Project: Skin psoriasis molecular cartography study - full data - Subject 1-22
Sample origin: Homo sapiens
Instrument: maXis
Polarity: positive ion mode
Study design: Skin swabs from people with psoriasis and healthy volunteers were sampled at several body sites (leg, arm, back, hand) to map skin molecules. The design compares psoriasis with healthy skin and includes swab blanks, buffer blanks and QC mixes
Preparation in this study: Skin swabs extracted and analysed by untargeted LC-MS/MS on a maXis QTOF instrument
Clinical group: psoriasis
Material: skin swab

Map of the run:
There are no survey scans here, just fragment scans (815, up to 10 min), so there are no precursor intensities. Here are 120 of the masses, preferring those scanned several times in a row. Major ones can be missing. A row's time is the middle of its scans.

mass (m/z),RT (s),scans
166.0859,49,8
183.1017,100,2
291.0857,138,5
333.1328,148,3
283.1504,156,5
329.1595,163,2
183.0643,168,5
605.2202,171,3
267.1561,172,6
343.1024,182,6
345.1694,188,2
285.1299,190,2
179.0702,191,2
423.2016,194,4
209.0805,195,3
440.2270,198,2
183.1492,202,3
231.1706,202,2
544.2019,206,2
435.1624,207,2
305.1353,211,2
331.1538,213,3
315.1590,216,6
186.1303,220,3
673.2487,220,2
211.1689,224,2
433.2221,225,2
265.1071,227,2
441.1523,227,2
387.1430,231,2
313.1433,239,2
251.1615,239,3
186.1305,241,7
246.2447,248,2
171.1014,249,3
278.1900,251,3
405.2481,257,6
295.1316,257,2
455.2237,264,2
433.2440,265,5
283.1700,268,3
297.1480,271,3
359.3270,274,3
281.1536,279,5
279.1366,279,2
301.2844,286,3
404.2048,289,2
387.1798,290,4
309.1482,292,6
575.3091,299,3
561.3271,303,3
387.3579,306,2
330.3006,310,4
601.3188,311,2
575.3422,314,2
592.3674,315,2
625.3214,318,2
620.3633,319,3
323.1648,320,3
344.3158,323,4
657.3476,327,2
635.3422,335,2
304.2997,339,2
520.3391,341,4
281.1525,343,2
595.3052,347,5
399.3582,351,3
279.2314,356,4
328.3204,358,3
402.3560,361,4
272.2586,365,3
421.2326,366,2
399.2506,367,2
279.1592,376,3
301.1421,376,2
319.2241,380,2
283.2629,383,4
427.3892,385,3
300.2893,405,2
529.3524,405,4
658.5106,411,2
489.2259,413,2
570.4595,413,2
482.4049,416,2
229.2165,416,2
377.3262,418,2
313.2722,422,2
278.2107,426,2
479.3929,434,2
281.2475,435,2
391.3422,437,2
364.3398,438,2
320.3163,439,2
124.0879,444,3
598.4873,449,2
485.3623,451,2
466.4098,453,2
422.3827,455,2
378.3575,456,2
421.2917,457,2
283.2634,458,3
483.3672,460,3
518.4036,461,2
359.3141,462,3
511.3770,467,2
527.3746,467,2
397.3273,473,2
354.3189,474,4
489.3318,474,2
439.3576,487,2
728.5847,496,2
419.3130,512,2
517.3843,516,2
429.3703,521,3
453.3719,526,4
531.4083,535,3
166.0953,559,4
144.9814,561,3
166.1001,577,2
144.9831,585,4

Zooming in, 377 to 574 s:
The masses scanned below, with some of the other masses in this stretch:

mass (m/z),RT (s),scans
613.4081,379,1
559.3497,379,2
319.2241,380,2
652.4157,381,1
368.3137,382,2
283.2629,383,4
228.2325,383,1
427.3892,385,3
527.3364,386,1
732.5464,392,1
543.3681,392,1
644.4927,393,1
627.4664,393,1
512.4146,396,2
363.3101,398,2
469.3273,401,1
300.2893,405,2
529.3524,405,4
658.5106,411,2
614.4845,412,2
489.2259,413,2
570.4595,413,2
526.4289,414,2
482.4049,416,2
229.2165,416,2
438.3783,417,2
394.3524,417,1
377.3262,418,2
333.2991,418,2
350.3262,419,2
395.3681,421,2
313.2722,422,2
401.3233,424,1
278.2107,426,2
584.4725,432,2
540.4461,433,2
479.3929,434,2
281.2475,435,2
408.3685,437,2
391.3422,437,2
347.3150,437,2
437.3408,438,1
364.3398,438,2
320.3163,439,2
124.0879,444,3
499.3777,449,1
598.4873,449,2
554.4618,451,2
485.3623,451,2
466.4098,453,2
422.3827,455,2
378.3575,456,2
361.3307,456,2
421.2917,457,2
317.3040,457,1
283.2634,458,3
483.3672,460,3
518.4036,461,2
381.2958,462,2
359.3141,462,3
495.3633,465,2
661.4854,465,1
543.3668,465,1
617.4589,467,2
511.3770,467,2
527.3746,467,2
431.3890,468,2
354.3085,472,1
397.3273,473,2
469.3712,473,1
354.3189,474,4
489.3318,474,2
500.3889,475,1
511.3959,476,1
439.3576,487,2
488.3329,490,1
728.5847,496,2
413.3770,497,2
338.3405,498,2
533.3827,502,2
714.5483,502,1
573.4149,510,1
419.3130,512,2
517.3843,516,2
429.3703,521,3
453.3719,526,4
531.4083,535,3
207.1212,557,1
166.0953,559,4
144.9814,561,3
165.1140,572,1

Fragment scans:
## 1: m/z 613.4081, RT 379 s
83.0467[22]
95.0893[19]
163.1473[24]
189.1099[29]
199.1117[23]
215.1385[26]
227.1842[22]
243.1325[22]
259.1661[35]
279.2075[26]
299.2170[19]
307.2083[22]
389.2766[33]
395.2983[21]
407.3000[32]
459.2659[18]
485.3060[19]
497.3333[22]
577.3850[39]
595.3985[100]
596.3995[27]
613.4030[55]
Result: Neutral losses: H2O to 595.3985, 2 H2O to 577.3850.

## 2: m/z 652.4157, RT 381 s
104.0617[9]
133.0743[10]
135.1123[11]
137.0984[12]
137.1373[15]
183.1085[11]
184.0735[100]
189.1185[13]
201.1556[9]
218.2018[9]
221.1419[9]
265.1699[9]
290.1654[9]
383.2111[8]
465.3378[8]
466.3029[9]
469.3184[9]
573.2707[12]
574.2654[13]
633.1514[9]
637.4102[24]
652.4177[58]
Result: Fragments with one fitting formula: 135.1123 C5H15N2O2+.

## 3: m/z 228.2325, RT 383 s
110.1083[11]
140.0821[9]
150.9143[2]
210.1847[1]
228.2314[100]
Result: Ion formula probably C14H30NO+.

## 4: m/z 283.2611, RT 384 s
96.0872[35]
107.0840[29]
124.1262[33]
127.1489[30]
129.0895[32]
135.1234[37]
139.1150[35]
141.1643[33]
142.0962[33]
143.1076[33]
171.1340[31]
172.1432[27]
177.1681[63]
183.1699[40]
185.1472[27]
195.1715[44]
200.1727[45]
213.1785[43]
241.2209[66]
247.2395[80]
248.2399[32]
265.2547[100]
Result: Neutral losses: 2 H2O to 247.2395.

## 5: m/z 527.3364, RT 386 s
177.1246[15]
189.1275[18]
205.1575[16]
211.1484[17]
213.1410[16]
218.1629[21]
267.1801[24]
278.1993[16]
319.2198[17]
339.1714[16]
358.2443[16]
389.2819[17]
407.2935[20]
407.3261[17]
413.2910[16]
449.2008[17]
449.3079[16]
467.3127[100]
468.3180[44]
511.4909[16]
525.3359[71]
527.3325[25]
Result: Ion formula probably C32H47O6+. Some main peaks are unassigned, so the spectrum may be mixed.

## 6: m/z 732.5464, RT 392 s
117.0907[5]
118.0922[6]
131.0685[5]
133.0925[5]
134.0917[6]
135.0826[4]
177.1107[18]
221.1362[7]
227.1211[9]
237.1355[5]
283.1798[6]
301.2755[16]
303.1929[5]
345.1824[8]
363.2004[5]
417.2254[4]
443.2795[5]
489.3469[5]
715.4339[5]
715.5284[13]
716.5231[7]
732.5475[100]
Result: Ion formula probably C36H78NO13+. This scan alone may not settle the call.

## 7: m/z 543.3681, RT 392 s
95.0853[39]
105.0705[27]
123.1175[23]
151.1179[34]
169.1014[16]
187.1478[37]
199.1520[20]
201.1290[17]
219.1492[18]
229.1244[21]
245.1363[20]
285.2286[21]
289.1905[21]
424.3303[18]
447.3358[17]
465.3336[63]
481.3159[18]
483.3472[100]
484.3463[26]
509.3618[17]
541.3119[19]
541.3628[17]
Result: Ion formula probably C33H51O6+.

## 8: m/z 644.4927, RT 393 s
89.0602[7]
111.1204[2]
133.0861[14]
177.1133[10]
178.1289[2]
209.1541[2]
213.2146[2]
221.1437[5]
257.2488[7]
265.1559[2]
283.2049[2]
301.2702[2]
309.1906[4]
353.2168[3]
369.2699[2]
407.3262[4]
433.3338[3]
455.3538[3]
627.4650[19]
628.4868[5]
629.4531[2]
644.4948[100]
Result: Likely CCCCCCCCCCCCOCCOCCOCCOCCOCCOCCOCCOCCOCCOCCO or a close isomer (C32H66O11, [M+NH4]+). Estimated probability 0.71.
Peak assignments:
  89.0602 = C4H9O2+
  133.0861 = C6H13O3+
  177.1133 = C8H17O4+
  209.1541 = C13H21O2+
  257.2488 = C16H33O2+
  283.2049 = C20H27O+
  309.1906 = C14H29O7+
  353.2168 = C16H33O8+
  627.4650 = C32H67O11+ loss of NH3
  644.4948 = C32H70NO11+ (precursor)

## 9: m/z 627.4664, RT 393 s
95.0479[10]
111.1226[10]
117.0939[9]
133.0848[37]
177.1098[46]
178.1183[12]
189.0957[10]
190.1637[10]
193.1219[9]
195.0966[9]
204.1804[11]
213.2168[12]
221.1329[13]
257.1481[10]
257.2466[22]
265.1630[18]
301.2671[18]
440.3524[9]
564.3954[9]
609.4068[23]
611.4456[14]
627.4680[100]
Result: Comes out with scan 8, and the two masses fit one molecule, C32H66O11, as [M+NH4]+ there and [M+H]+ here. That would make the ion C32H67O11+.

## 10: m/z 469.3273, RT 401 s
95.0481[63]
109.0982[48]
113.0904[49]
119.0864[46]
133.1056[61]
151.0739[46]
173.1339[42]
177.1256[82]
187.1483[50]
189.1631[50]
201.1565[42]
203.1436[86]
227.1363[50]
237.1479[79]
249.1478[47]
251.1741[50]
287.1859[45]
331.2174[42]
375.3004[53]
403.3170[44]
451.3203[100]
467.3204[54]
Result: Ion formula probably C30H45O4+. This scan alone may not settle the call.

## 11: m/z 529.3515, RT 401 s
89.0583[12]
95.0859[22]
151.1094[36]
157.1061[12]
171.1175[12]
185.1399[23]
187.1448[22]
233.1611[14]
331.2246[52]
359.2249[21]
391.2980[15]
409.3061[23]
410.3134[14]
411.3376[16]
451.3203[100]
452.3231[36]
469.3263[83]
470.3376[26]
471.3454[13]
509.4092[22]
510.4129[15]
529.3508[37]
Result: Ion formula probably C32H49O6+.

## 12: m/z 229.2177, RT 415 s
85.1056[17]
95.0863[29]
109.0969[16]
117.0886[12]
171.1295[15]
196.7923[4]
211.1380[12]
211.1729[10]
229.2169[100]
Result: Ion formula probably C14H29O2+. This scan alone may not settle the call.

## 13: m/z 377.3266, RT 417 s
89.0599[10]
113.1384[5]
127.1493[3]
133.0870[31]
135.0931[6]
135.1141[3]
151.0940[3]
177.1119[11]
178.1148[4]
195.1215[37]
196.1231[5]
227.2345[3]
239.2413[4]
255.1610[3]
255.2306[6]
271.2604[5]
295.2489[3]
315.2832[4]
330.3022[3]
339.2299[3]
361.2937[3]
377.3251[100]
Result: Likely formula C21H44O5 ([M+H]+, ion C21H45O5+). Estimated probability 0.93. Class: Organooxygen compounds.
Chance of each structure for C21H44O5 [M+H]+:
  2-[2-[2-(2-tridecoxyethoxy)ethoxy]ethoxy]ethanol, CCCCCCCCCCCCCOCCOCCOCCOCCO 44%
  1-[2-[2-[2-(2-pentoxyethoxy)ethoxy]ethoxy]ethoxy]octane, CCCCCCCCOCCOCCOCCOCCOCCCCC 6%
  1-[2-[2-[2-(2-hexoxyethoxy)ethoxy]ethoxy]ethoxy]heptane, CCCCCCCOCCOCCOCCOCCOCCCCCC 4%
  2-[2-[2-(2-tridecan-6-yloxyethoxy)ethoxy]ethoxy]ethanol, CCCCCCCC(CCCCC)OCCOCCOCCOCCO 4%
  2-[2-[2-(2-tridecan-7-yloxyethoxy)ethoxy]ethoxy]ethanol, CCCCCCC(CCCCCC)OCCOCCOCCOCCO 4%
  not listed 38%
Peak assignments:
  195.1215 = C8H19O5+ loss of C13H26
  361.2937 = C20H41O5+ loss of CH4
  377.3251 = C21H45O5+ (precursor)

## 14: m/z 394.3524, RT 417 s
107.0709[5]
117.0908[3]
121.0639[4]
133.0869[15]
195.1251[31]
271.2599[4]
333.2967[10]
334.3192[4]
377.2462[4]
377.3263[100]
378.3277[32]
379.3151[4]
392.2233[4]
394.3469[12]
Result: Appears at about the same time as scan 13, and the two masses fit one molecule, C21H44O5, as [M+H]+ there and [M+NH4]+ here. That would make the ion C21H48NO5+.
Chance of each structure for C21H44O5 [M+NH4]+:
  2-[2-[2-(2-tridecoxyethoxy)ethoxy]ethoxy]ethanol, CCCCCCCCCCCCCOCCOCCOCCOCCO 24%
  2-[2-[2-[2-(11-methyldodecoxy)ethoxy]ethoxy]ethoxy]ethanol, CC(C)CCCCCCCCCCOCCOCCOCCOCCO 10%
  CCCCCCCCCC(C)CCOCCOCCOCCOCCO (in silico) 3%
  not listed 63%
Peak assignments:
  107.0709 = C4H11O3+
  377.3263 = C21H45O5+ loss of NH3

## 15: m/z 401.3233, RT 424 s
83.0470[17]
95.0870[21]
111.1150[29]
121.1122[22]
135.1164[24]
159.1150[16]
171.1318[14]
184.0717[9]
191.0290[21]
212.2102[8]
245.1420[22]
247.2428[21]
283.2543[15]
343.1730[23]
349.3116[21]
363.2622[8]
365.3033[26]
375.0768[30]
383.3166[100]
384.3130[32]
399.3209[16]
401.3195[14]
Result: Ion formula probably C23H45O5+. This scan alone may not settle the call.

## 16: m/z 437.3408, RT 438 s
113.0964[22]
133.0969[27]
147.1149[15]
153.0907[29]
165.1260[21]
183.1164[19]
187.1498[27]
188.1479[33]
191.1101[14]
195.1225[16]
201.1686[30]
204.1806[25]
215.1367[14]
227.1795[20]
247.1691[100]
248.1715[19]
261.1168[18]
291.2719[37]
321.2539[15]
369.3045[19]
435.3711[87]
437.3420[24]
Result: Ion formula probably C30H45O2+. Some main peaks are unassigned, so the spectrum may be mixed.

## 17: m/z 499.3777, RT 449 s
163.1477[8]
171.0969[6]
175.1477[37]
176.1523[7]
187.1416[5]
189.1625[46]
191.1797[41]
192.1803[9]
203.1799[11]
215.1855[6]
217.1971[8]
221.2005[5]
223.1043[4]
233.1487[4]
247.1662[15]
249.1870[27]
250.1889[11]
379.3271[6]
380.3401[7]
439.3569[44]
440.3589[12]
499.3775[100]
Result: Ion formula C32H51O4+; adduct and structure open. Estimated probability 0.98. Class: Prenol lipids.
Peak assignments:
  163.1477 = C12H19+
  175.1477 = C13H19+
  189.1625 = C14H21+
  191.1797 = C14H23+
  203.1799 = C15H23+
  439.3569 = C30H47O2+ loss of C2H4O2
  499.3775 = C32H51O4+ (precursor)

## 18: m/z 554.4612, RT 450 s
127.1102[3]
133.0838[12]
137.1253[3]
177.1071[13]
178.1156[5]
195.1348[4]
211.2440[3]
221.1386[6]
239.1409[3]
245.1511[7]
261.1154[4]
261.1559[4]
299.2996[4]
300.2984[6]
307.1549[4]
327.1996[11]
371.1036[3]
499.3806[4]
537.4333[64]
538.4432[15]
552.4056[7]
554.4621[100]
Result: Ion formula C29H64NO8+; adduct and structure open. Another ion of the same compound would help confirm this. Estimated probability 0.91.
Peak assignments:
  327.1996 = C14H31O8+
  537.4333 = C29H61O8+ loss of NH3
  554.4621 = C29H64NO8+ (precursor)

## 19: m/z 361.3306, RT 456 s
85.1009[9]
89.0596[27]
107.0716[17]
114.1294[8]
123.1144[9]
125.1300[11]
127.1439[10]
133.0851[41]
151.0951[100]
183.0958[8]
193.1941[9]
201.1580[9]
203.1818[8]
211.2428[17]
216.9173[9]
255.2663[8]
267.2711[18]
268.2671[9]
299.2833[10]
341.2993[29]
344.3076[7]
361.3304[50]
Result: Likely formula C21H44O4 ([M+H]+, ion C21H45O4+). Estimated probability 0.94. Class: Organooxygen compounds.
Chance of each structure for C21H44O4 [M+H]+:
  2-[2-(2-pentadecoxyethoxy)ethoxy]ethanol, CCCCCCCCCCCCCCCOCCOCCOCCO 43%
  1-[2-[2-(2-heptoxyethoxy)ethoxy]ethoxy]octane, CCCCCCCCOCCOCCOCCOCCCCCCC 4%
  2-[2-[2-(2-methyltetradecan-3-yloxy)ethoxy]ethoxy]ethanol, CCCCCCCCCCCC(OCCOCCOCCO)C(C)C 3%
  1-[2-[2-(2-pentoxyethoxy)ethoxy]ethoxy]decane, CCCCCCCCCCOCCOCCOCCOCCCCC 3%
  not listed 47%
Peak assignments:
  85.1009 = C6H13+
  151.0951 = C6H15O4+
  193.1941 = C14H25+
  211.2428 = C15H31+ loss of C6H14O4
  255.2663 = C17H35O+ loss of C4H10O3
  361.3304 = C21H45O4+ (precursor)

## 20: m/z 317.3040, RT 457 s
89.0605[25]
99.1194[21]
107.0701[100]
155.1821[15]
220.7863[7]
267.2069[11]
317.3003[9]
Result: Likely formula C19H40O3 ([M+H]+, ion C19H41O3+). Estimated probability 0.96.
Chance of each structure for C19H40O3 [M+H]+:
  2-(2-pentadecoxyethoxy)ethanol, CCCCCCCCCCCCCCCOCCOCCO 15%
  not listed 85%
Peak assignments:
  107.0701 = C4H11O3+

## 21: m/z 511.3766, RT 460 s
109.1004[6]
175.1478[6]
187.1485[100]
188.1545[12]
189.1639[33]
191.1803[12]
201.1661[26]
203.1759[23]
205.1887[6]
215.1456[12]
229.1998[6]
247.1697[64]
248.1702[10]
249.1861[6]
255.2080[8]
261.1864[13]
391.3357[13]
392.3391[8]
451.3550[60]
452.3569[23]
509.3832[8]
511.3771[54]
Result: Ion formula C33H51O4+; adduct and structure open. Estimated probability 0.99.
Peak assignments:
  109.1004 = C8H13+
  175.1478 = C13H19+
  187.1485 = C14H19+
  189.1639 = C14H21+
  191.1803 = C14H23+
  247.1697 = C16H23O2+
  249.1861 = C16H25O2+
  261.1864 = C17H25O2+
  391.3357 = C29H43+ loss of C4H8O4
  451.3550 = C31H47O2+ loss of C2H4O2
  511.3771 = C33H51O4+ (precursor)

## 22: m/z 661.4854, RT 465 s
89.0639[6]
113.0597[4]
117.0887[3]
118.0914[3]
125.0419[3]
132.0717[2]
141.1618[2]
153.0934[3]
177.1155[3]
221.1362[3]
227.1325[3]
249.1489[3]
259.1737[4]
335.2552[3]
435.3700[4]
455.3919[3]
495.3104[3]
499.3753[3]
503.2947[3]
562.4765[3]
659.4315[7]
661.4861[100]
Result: Ion formula probably C34H70NaO10+. Another ion of the same compound would help confirm this.

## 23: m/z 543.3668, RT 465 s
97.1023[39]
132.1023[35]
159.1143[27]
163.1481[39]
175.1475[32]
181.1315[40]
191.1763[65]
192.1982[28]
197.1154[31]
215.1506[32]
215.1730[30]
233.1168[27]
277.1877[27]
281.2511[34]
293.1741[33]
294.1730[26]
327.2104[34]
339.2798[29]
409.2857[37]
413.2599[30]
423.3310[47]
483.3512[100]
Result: Fragments with one fitting formula: 163.1481 C12H19+, 97.1023 C7H13+.

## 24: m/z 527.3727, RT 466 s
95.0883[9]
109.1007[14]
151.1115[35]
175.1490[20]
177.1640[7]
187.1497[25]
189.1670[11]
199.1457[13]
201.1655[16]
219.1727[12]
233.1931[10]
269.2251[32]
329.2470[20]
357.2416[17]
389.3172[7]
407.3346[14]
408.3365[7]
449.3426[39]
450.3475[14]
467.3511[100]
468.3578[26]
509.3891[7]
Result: Ion formula C33H51O5+; adduct and structure open. Estimated probability 0.99.
Chance of each structure for C33H50O5 [M+H]+:
  COC(=O)C12CCC3(C)C(=CCC4C5(C)CCC(=O)C(C)(C)C5CCC43C)C1CC(C)(C)C(OC(C)=O)C2 6%
  COC(=O)C12CCC(C)=C(C=CC34OC3(C)CCC3C(C)(C)C(OC(C)=O)CCC34C)C1CC(C)(C)CC2 5%
  not listed 89%
Peak assignments:
  109.1007 = C8H13+
  151.1115 = C10H15O+
  175.1490 = C13H19+
  177.1640 = C13H21+
  219.1727 = C15H23O+
  269.2251 = C20H29+
  329.2470 = C22H33O2+ loss of C11H18O3
  357.2416 = C23H33O3+ loss of C10H18O2
  389.3172 = C29H41+ loss of C4H10O5
  449.3426 = C31H45O2+ loss of C2H6O3
  467.3511 = C31H47O3+ loss of C2H4O2
  468.3578 = C31H48O3+•

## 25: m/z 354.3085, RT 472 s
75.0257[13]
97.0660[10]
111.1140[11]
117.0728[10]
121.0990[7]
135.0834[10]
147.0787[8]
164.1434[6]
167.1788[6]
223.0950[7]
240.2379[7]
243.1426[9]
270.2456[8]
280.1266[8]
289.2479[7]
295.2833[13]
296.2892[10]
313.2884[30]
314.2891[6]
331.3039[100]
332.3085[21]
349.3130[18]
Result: Fragments with one fitting formula: 167.1788 C12H23+.

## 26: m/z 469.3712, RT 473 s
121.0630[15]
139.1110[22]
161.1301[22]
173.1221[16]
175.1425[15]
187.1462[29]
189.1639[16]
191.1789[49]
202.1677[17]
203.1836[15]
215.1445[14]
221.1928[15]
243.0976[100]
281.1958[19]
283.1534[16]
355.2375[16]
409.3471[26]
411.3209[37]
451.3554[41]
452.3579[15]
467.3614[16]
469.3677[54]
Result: Ion formula probably C31H49O3+. This scan alone may not settle the call. Some main peaks are unassigned, so the spectrum may be mixed.

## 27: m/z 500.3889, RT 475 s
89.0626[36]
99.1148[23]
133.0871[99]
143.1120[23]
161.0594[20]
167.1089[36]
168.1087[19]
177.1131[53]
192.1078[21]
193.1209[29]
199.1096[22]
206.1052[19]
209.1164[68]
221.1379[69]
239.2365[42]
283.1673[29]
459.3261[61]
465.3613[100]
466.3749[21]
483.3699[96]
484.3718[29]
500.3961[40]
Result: Not annotated.

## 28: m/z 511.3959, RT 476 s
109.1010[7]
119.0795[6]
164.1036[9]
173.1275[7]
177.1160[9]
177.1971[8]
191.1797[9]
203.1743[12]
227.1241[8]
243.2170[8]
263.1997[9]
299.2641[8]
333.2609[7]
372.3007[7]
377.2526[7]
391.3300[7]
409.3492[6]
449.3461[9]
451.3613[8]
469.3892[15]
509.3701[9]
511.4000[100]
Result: Ion formula probably C28H56NaO6+. Another ion of the same compound would help confirm this.

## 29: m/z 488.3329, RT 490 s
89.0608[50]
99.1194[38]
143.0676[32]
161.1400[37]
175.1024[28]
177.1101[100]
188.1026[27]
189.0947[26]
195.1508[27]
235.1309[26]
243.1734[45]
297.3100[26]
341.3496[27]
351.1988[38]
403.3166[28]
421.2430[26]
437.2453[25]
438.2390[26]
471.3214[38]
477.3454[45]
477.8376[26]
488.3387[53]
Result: Fragments with one fitting formula: 161.1400 C6H17N4O+, 89.0608 C4H9O2+. Often a marker: 89.0608 (polyethylene glycol unit); isomers are possible.

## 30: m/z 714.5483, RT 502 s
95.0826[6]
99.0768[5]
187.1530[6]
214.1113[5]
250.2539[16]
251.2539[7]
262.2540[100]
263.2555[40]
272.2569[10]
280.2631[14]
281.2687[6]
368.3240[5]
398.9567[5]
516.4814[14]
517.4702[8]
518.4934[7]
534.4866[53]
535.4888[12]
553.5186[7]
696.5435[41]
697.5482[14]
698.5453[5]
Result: A weak lead: HexCer 34:2;O3, C40H75NO9, [M+H]+. Estimated probability 0.58.
Peak assignments:
  250.2539 = C17H32N+
  262.2540 = C18H32N+
  272.2569 = C16H34NO2+
  280.2631 = C18H34NO+
  518.4934 = C34H64NO2+ loss of C6H12O7
  534.4866 = C34H64NO3+ loss of C6H12O6
  553.5186 = C35H69O4+ loss of C5H7NO5
  696.5435 = C40H74NO8+ loss of H2O

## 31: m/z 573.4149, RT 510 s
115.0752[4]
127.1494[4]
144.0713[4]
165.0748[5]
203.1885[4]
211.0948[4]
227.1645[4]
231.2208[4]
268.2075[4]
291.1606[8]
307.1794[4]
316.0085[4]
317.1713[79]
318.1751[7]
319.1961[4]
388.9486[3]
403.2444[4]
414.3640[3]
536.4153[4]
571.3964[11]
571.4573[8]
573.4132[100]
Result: Likely formula C33H58O6 ([M+Na]+, ion C33H58NaO6+). This scan alone may not settle the call. Estimated probability 0.79.
Peak assignments:
  115.0752 = C6H11O2+
  165.0748 = C6H13O5+
  227.1645 = C13H23O3+
  291.1606 = C17H23O4+
  317.1713 = C17H26NaO4+
  403.2444 = C22H36NaO5+ loss of C11H22O
  573.4132 = C33H58NaO6+ (precursor)

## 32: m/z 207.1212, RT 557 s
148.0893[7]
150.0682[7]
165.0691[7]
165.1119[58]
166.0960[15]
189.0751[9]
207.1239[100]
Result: Ranked ion formulas (unconfirmed): C9H19O5+ 0.23.

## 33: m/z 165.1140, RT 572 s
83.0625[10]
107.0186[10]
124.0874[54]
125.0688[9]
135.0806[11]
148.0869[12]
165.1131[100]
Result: Ion formula probably C8H13N4+. This scan alone may not settle the call. Estimated probability 0.85.
Peak assignments:
  124.0874 = C6H10N3+ loss of C2H3N
  148.0869 = C8H10N3+ loss of NH3
  165.1131 = C8H13N4+ (precursor)

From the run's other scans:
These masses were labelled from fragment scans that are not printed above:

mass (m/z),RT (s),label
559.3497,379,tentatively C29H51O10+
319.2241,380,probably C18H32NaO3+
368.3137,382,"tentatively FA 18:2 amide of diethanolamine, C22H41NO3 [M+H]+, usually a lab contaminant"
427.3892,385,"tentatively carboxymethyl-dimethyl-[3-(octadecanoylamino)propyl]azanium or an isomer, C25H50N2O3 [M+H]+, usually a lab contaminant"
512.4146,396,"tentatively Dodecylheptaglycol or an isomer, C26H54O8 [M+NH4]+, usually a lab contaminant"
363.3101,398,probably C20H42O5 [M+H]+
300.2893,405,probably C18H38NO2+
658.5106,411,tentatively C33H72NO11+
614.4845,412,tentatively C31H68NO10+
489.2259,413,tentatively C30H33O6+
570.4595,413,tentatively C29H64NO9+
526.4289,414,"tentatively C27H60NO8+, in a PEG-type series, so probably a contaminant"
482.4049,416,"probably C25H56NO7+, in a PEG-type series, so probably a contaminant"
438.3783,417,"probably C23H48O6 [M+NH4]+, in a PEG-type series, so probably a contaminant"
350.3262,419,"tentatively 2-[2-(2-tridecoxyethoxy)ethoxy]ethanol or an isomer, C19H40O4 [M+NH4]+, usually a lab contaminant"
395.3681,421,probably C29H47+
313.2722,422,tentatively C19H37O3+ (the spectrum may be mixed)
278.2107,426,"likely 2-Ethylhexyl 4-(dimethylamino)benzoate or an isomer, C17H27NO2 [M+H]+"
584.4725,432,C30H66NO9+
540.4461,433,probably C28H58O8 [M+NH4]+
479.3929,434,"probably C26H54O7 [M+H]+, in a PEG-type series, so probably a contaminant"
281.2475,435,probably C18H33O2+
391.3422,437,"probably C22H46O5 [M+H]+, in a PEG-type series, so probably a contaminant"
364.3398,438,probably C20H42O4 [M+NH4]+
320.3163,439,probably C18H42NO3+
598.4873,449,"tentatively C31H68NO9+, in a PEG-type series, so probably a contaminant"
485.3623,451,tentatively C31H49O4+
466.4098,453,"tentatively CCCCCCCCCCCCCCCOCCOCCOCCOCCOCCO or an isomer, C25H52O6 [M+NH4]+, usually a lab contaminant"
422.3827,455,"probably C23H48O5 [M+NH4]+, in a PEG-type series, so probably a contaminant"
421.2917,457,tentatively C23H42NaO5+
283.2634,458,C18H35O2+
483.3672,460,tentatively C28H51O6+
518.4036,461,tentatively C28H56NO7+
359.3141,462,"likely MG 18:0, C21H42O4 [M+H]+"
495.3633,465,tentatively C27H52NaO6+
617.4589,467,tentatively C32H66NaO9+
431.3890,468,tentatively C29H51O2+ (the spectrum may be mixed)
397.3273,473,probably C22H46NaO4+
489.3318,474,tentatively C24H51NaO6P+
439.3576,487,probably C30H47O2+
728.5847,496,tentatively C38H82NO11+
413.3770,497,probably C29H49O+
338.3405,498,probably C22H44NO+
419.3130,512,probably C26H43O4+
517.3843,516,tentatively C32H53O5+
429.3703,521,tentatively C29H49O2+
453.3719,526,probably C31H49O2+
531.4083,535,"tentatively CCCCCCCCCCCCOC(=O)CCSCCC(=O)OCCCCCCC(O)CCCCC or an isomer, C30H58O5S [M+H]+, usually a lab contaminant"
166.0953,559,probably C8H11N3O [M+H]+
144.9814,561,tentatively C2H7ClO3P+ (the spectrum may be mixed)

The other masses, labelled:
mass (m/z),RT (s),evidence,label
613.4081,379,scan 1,unlabelled
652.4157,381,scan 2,unlabelled
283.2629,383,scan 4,unlabelled
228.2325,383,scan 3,tentatively C14H30NO+
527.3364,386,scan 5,tentatively C32H47O6+ (the spectrum may be mixed)
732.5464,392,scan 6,tentatively C36H78NO13+
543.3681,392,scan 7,tentatively C33H51O6+
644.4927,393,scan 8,"likely CCCCCCCCCCCCOCCOCCOCCOCCOCCOCCOCCOCCOCCOCCO or an isomer, C32H66O11 [M+NH4]+, usually a lab contaminant"
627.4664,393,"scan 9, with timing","probably [M+H]+ of the molecule that gives 644.4927 (likely CCCCCCCCCCCCOCCOCCOCCOCCOCCOCCOCCOCCOCCOCCO or an isomer), usually a lab contaminant"
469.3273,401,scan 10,tentatively C30H45O4+
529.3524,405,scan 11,tentatively C32H49O6+
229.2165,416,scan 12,tentatively C14H29O2+
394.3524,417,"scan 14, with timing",probably [M+NH4]+ of the molecule that gives 377.3262 (C21H44O5)
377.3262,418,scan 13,probably C21H44O5 [M+H]+
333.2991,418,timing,"probably [M+H]+ of the molecule that gives 350.3262 (tentatively 2-[2-(2-tridecoxyethoxy)ethoxy]ethanol or an isomer), usually a lab contaminant"
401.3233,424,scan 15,tentatively C23H45O5+
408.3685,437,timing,"probably [M+NH4]+ of the molecule that gives 391.3422 (C22H46O5), in a PEG-type series, so probably a contaminant"
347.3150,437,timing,probably [M+H]+ of the molecule that gives 364.3398 (C20H42O4)
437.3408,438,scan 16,tentatively C30H45O2+ (the spectrum may be mixed)
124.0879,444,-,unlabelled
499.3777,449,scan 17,C32H51O4+
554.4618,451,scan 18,"probably C29H64NO8+, in a PEG-type series, so probably a contaminant"
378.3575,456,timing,"probably [M+NH4]+ of the molecule that gives 361.3307 (C21H44O4), in a PEG-type series, so probably a contaminant"
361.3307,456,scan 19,"probably C21H44O4 [M+H]+, in a PEG-type series, so probably a contaminant"
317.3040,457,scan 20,"probably C19H40O3 [M+H]+, in a PEG-type series, so probably a contaminant"
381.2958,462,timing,probably [M+Na]+ of the molecule that gives 359.3141 (likely MG 18:0)
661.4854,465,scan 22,tentatively C34H70NaO10+
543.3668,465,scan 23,unlabelled
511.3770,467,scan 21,C33H51O4+
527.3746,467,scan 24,C33H51O5+
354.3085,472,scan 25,unlabelled
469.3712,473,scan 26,tentatively C31H49O3+ (the spectrum may be mixed)
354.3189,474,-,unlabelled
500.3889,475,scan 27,unlabelled
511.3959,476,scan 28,tentatively C28H56NaO6+
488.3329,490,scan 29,unlabelled
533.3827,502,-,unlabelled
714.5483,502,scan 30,"tentatively HexCer 34:2;O3, C40H75NO9 [M+H]+"
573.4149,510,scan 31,probably C33H58O6 [M+Na]+
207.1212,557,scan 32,unlabelled
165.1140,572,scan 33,tentatively C8H13N4+

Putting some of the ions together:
- At 393 s, 2 masses probably come from one molecule, likely CCCCCCCCCCCCOCCOCCOCCOCCOCCOCCOCCOCCOCCOCCO or an isomer (C32H66O11), usually a lab contaminant: 644.4927 [M+NH4]+ and 627.4664 [M+H]+.
- At 418 s, 2 masses probably come from one molecule, C21H44O5: 377.3262 [M+H]+ and 394.3524 [M+NH4]+.
- At 419 s, 2 masses probably come from one molecule, tentatively 2-[2-(2-tridecoxyethoxy)ethoxy]ethanol or an isomer (C19H40O4), usually a lab contaminant: 350.3262 [M+NH4]+ and 333.2991 [M+H]+.
- At 437 s, 2 masses probably come from one molecule, C22H46O5, in a PEG-type series, so probably a contaminant: 391.3422 [M+H]+ and 408.3685 [M+NH4]+.
- At 438 s, 2 masses probably come from one molecule, C20H42O4: 364.3398 [M+NH4]+ and 347.3150 [M+H]+.
- At 456 s, 2 masses probably come from one molecule, C21H44O4, in a PEG-type series, so probably a contaminant: 361.3307 [M+H]+ and 378.3575 [M+NH4]+.
- At 462 s, 2 masses probably come from one molecule, likely MG 18:0 (C21H42O4): 359.3141 [M+H]+ and 381.2958 [M+Na]+.